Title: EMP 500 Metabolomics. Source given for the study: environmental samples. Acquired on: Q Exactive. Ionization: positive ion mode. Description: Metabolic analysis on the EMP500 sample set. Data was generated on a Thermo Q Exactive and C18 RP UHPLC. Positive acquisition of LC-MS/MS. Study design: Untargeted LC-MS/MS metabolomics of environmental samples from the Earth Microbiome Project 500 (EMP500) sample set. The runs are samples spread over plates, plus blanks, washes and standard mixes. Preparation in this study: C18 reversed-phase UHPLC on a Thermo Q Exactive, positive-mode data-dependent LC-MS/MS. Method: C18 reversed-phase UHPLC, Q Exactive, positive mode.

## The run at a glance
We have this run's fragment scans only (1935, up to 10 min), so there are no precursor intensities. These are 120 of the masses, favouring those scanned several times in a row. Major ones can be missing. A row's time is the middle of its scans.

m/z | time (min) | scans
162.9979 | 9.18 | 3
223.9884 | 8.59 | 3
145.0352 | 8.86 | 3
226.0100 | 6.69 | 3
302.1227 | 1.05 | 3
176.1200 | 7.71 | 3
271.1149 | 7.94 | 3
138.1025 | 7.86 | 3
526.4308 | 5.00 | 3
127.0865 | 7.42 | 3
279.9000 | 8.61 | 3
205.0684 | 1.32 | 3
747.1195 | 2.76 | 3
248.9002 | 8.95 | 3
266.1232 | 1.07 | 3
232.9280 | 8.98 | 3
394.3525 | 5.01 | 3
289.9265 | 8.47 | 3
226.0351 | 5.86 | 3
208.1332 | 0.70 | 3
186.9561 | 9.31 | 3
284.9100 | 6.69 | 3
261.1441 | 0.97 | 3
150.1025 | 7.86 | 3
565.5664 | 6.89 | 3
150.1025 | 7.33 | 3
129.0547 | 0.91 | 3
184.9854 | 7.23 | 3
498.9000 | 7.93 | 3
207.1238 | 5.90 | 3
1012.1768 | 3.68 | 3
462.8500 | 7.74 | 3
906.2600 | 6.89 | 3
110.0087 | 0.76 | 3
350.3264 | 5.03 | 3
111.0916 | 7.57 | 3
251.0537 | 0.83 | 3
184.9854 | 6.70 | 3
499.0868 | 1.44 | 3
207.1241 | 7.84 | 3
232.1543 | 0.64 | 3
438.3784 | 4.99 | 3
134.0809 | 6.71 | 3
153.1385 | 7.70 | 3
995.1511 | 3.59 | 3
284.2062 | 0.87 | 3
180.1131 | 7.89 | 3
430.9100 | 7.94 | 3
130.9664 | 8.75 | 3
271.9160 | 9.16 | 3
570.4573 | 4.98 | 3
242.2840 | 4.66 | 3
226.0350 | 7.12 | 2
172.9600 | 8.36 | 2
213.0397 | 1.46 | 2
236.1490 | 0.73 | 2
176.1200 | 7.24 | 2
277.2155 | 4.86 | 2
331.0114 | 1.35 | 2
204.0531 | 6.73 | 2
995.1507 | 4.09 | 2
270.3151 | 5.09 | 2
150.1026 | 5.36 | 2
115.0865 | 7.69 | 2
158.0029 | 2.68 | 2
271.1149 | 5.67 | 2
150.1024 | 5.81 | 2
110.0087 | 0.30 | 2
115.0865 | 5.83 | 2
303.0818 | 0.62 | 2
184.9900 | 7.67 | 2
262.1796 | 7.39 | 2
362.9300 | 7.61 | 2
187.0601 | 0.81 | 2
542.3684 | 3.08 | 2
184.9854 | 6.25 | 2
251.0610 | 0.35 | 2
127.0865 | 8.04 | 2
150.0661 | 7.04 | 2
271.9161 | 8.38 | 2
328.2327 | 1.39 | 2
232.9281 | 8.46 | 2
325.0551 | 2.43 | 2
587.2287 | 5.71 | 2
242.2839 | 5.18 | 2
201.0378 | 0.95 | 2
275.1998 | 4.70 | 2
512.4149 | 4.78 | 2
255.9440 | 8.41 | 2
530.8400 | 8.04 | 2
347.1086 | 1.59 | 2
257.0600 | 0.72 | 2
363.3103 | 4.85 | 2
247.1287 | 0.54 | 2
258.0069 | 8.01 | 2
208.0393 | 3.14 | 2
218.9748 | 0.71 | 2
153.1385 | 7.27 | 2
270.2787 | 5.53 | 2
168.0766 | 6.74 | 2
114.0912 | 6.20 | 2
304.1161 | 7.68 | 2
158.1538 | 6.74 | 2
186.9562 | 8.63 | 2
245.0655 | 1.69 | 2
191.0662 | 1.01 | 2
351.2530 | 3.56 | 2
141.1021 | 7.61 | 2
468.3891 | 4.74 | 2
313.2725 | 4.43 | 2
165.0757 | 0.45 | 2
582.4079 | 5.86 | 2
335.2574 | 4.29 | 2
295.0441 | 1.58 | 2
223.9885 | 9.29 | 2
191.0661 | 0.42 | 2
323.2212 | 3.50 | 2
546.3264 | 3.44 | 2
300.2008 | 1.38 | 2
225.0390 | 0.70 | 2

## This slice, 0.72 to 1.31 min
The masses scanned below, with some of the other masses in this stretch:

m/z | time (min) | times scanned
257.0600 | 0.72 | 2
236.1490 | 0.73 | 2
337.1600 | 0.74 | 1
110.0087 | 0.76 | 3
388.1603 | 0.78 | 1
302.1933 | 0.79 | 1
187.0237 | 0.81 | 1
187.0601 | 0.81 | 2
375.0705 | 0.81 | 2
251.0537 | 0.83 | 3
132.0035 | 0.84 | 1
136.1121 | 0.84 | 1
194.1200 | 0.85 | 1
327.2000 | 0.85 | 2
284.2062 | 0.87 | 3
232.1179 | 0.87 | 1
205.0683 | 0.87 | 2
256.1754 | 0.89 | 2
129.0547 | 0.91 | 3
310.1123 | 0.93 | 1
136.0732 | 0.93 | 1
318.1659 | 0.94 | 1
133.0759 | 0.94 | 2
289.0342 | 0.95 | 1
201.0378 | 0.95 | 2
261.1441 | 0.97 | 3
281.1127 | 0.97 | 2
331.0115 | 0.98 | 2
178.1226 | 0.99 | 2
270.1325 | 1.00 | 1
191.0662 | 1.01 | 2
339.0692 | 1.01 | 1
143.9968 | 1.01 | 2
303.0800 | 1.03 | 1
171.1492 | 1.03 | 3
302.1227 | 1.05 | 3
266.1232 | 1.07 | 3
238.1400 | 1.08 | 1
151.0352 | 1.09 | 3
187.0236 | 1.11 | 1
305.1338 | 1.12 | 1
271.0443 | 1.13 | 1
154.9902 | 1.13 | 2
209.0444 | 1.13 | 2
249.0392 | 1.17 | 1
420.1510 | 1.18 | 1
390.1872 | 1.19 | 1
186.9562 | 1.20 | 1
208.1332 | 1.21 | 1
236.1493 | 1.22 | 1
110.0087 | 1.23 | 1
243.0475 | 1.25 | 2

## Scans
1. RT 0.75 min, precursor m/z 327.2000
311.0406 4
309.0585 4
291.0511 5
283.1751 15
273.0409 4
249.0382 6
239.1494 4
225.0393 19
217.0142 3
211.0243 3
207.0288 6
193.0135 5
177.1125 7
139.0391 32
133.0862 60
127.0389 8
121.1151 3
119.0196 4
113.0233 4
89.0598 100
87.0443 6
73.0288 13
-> [M+H]+ of C14H30O8, probably heptaethylene glycol, OCCOCCOCCOCCOCCOCCOCCO.
Ranked candidates for C14H30O8 [M+H]+:
heptaethylene glycol, OCCOCCOCCOCCOCCOCCOCCO 70%
other 30%
Assigned peaks:
283.1751 C12H27O7+
177.1125 C8H17O4+ from *CCOCCOCCOCCO
139.0391 C7H7O3+
133.0862 C6H13O3+ from *CCOCCOCCO
127.0389 C6H7O3+
89.0598 C4H9O2+ from *CCOCCO
87.0443 C4H7O2+
73.0288 C3H5O2+

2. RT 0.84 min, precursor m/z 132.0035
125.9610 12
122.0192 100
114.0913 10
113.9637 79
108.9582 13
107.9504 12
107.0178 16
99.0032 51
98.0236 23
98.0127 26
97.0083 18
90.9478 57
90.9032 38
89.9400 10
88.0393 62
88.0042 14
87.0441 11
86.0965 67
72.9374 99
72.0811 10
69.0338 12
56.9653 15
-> Unassigned.

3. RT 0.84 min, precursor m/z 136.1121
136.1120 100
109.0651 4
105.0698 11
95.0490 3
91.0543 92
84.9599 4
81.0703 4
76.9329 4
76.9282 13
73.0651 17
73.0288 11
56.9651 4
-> Composition C9H14N+; not identified further.
Assigned peaks:
136.1120 precursor
105.0698 C8H9+
91.0543 C7H7+
81.0703 C6H9+

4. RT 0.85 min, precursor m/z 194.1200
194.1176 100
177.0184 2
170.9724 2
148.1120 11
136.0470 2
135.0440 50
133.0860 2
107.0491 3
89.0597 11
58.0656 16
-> C11H16NO2+; most likely C11H15NO2 as [M+H]+. No structure assigned.
Ranked candidates for C11H15NO2 [M+H]+:
Butyl 4-aminobenzoate, CCCCOC(=O)c1ccc(N)cc1 20%
pentyl pyridine-4-carboxylate, CCCCCOC(=O)c1ccncc1 4%
other 76%
Assigned peaks:
194.1176 precursor
148.1120 C10H14N+
135.0440 C8H7O2+
107.0491 C7H7O+
58.0656 C3H8N+

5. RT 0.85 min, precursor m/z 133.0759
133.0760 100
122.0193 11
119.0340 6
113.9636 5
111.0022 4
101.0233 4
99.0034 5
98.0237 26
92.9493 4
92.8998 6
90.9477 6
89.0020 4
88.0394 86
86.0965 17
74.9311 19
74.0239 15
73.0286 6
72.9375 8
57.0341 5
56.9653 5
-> Tentative composition C8H9N2+. This spectrum alone may not be enough to confirm it. Some main peaks are unassigned, so the spectrum may be mixed.

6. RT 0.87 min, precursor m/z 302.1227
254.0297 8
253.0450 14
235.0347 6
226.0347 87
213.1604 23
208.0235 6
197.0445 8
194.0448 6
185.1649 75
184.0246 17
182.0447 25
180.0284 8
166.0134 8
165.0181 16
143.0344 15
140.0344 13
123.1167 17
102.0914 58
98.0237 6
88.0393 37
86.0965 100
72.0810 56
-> Small ions: 140.0344 C6H6NO3+, 123.1167 C9H15+, 98.0237 C4H4NO2+, 88.0393 C3H6NO2+, 86.0965 C5H12N+, 72.0810 C4H10N+. Commonly read as 86.0965 (leucine or isoleucine immonium), though other structures fit.

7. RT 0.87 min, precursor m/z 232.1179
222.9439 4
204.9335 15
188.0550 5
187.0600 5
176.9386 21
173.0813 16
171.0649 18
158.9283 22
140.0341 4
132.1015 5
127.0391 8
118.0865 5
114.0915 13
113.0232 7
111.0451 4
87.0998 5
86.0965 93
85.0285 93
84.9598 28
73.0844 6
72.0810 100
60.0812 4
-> C10H18NO5+; most likely C10H17NO5 as [M+H]+. No structure assigned. Class: Carboxylic acids and derivatives. A better scan would help confirm this.
Assigned peaks:
188.0550 C7H10NO5+
187.0600 C8H11O5+
173.0813 C8H13O4+
171.0649 C8H11O4+
132.1015 C6H14NO2+
127.0391 C6H7O3+
118.0865 C5H12NO2+
114.0915 C6H12NO+
113.0232 C5H5O3+
86.0965 C5H12N+
85.0285 C4H5O2+
72.0810 C4H10N+

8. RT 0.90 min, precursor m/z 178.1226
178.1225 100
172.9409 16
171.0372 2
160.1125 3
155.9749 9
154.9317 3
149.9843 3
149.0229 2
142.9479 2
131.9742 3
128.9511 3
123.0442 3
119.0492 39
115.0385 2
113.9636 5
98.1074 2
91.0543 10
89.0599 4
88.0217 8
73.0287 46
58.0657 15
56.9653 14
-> Tentative composition C11H16NO+.

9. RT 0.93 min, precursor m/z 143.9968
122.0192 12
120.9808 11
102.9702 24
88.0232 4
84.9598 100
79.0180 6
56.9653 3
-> Likely inorganic or metal-containing ion.

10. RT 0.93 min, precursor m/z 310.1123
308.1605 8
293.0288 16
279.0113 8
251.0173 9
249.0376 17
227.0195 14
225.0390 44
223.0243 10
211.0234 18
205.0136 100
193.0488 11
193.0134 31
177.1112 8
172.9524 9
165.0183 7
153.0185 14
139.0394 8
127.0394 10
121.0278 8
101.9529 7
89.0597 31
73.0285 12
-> Small ions: 139.0394 C7H7O3+, 127.0394 C6H7O3+, 89.0597 C4H9O2+, 73.0285 C3H5O2+. Commonly read as 89.0597 (polyethylene glycol unit), though other structures fit.

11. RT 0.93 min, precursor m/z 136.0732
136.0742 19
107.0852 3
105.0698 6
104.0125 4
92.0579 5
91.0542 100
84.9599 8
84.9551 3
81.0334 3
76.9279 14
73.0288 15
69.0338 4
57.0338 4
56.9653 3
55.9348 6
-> Composition C6H11NNaO+; not identified further. This ion alone may not settle the call.

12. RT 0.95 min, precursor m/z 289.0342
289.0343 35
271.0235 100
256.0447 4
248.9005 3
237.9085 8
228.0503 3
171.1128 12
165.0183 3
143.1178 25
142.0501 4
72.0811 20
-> C14H9O7+; most likely C14H8O7 as [M+H]+. No structure assigned. A better scan would help confirm this.

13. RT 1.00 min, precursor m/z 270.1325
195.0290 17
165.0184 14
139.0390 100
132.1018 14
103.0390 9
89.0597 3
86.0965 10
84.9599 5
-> C13H20NO5+; most likely C13H19NO5 as [M+H]+. No structure assigned. A better scan would help confirm this.
Ranked candidates for C13H19NO5 [M+H]+:
COC(=O)C(NCC(O)C(O)CO)c1ccccc1 (in silico) 11%
O=C(O)C(Cc1ccccc1)NCC(O)C(O)CO 3%
other 86%
Assigned peaks:
139.0390 C7H7O3+
132.1018 C6H14NO2+
103.0390 C4H7O3+
86.0965 C5H12N+

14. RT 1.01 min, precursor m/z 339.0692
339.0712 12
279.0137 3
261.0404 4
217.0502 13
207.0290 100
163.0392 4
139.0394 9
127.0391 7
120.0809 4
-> Formula candidates: C15H15O9+, score 0.37. Losses from the precursor: C5H8O4 to 207.0290. Small ions: 139.0394 C7H7O3+, 127.0391 C6H7O3+.

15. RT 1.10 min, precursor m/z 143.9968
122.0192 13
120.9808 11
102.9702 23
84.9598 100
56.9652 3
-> Likely inorganic or metal-containing ion.

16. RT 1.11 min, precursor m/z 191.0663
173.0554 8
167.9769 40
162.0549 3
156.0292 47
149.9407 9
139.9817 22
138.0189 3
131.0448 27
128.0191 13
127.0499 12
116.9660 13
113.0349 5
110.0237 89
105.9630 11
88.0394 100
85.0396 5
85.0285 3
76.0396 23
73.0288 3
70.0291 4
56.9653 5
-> Tentatively NC(CC(=O)O)C(=O)NCC(=O)O or a related isomer (C6H10N2O5, [M+H]+). Class: Carboxylic acids and derivatives.
Assigned peaks:
173.0554 C6H9N2O4+
156.0292 C6H6NO4+
131.0448 C4H7N2O3+
127.0499 C5H7N2O2+
113.0349 C4H5N2O2+
110.0237 C5H4NO2+
88.0394 C3H6NO2+
85.0396 C3H5N2O+
76.0396 C2H6NO2+
70.0291 C3H4NO+

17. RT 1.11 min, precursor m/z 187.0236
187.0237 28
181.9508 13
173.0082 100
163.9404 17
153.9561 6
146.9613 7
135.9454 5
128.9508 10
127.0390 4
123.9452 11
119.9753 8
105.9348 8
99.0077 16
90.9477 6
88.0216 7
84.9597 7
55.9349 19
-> C7H7O6+; most likely C7H6O6 as [M+H]+. No structure assigned.
Assigned peaks:
187.0237 precursor
173.0082 C6H5O6+
99.0077 C4H3O3+

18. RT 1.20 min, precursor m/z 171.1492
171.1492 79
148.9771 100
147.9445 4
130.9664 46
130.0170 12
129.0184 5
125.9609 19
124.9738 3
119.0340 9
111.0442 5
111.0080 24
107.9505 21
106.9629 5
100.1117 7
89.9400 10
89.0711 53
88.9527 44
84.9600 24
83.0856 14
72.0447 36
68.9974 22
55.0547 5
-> Tentative composition C9H19N2O+. Some main peaks are unassigned, so the spectrum may be mixed.

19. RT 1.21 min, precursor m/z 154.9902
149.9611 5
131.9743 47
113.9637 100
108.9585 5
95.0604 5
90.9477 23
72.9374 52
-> Likely inorganic or metal-containing ion.

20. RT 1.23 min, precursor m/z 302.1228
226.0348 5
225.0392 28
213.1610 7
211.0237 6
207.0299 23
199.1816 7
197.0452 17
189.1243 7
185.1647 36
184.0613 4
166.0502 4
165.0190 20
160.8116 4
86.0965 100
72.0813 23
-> Tentative composition C13H20NO7+. This ion alone may not settle the call.
Assigned peaks:
225.0392 C10H9O6+
207.0299 C10H7O5+
197.0452 C9H9O5+
184.0613 C8H10NO4+
166.0502 C8H8NO3+
165.0190 C8H5O4+
86.0965 C5H12N+
72.0813 C4H10N+

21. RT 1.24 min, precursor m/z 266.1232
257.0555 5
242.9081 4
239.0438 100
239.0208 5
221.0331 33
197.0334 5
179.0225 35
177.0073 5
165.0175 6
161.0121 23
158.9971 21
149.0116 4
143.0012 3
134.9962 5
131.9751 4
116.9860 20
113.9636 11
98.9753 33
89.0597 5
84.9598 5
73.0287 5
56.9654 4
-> Small ions: 89.0597 C4H9O2+, 73.0287 C3H5O2+.

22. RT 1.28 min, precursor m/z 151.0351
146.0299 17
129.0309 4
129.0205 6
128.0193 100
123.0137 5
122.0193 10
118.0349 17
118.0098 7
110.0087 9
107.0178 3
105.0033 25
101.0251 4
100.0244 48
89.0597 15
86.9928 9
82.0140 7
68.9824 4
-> Likely magnesium adduct ion: MgC5H7N2O2+. A better scan would help confirm this.

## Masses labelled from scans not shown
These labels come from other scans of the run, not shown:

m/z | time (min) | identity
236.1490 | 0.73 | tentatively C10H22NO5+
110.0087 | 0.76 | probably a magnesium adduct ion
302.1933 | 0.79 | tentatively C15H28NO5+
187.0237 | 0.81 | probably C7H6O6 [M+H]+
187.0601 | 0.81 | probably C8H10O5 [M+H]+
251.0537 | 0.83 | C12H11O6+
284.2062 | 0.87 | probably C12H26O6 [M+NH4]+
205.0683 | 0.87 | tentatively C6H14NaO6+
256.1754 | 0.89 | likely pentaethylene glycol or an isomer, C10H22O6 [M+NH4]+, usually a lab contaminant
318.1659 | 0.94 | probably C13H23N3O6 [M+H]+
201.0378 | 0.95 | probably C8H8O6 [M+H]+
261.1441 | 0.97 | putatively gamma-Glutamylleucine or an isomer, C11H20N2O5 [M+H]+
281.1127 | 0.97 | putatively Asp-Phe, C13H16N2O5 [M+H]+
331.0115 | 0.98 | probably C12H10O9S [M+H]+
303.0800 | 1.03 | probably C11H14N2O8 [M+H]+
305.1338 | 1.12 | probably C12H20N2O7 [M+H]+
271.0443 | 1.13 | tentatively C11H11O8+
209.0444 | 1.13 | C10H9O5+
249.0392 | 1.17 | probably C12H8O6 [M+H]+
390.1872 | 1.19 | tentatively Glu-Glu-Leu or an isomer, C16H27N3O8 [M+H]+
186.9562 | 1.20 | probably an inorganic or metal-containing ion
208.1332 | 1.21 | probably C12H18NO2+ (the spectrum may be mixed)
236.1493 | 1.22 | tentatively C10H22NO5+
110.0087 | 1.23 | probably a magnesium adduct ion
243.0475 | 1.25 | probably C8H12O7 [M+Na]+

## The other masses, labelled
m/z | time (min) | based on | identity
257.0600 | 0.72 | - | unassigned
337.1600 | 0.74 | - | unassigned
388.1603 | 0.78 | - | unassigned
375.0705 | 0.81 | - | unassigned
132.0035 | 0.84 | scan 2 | unassigned
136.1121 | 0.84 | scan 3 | C9H14N+
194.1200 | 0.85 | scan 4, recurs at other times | probably C11H15NO2 [M+H]+ (perhaps background, or a peak's tail)
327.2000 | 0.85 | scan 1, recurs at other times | likely heptaethylene glycol, C14H30O8 [M+H]+, usually a lab contaminant (perhaps background, or a peak's tail)
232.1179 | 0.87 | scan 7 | probably C10H17NO5 [M+H]+
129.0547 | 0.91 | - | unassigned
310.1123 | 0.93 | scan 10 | unassigned
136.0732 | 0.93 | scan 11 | probably C6H11NNaO+
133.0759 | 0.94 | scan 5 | tentatively C8H9N2+ (the spectrum may be mixed)
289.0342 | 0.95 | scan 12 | probably C14H8O7 [M+H]+
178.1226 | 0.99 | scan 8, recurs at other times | tentatively C11H16NO+ (perhaps background, or a peak's tail)
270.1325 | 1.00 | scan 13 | probably C13H19NO5 [M+H]+
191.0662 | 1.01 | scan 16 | tentatively NC(CC(=O)O)C(=O)NCC(=O)O or an isomer, C6H10N2O5 [M+H]+
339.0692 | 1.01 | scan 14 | unassigned
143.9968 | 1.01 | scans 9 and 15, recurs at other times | probably an inorganic or metal-containing ion (perhaps background, or a peak's tail)
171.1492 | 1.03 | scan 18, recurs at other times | tentatively C9H19N2O+ (the spectrum may be mixed) (perhaps background, or a peak's tail)
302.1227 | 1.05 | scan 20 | tentatively C13H20NO7+
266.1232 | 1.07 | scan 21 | unassigned
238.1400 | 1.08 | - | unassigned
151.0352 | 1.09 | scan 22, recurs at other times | probably a magnesium adduct ion (perhaps background, or a peak's tail)
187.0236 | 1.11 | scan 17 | probably C7H6O6 [M+H]+
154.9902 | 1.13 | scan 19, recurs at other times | probably an inorganic or metal-containing ion (perhaps background, or a peak's tail)
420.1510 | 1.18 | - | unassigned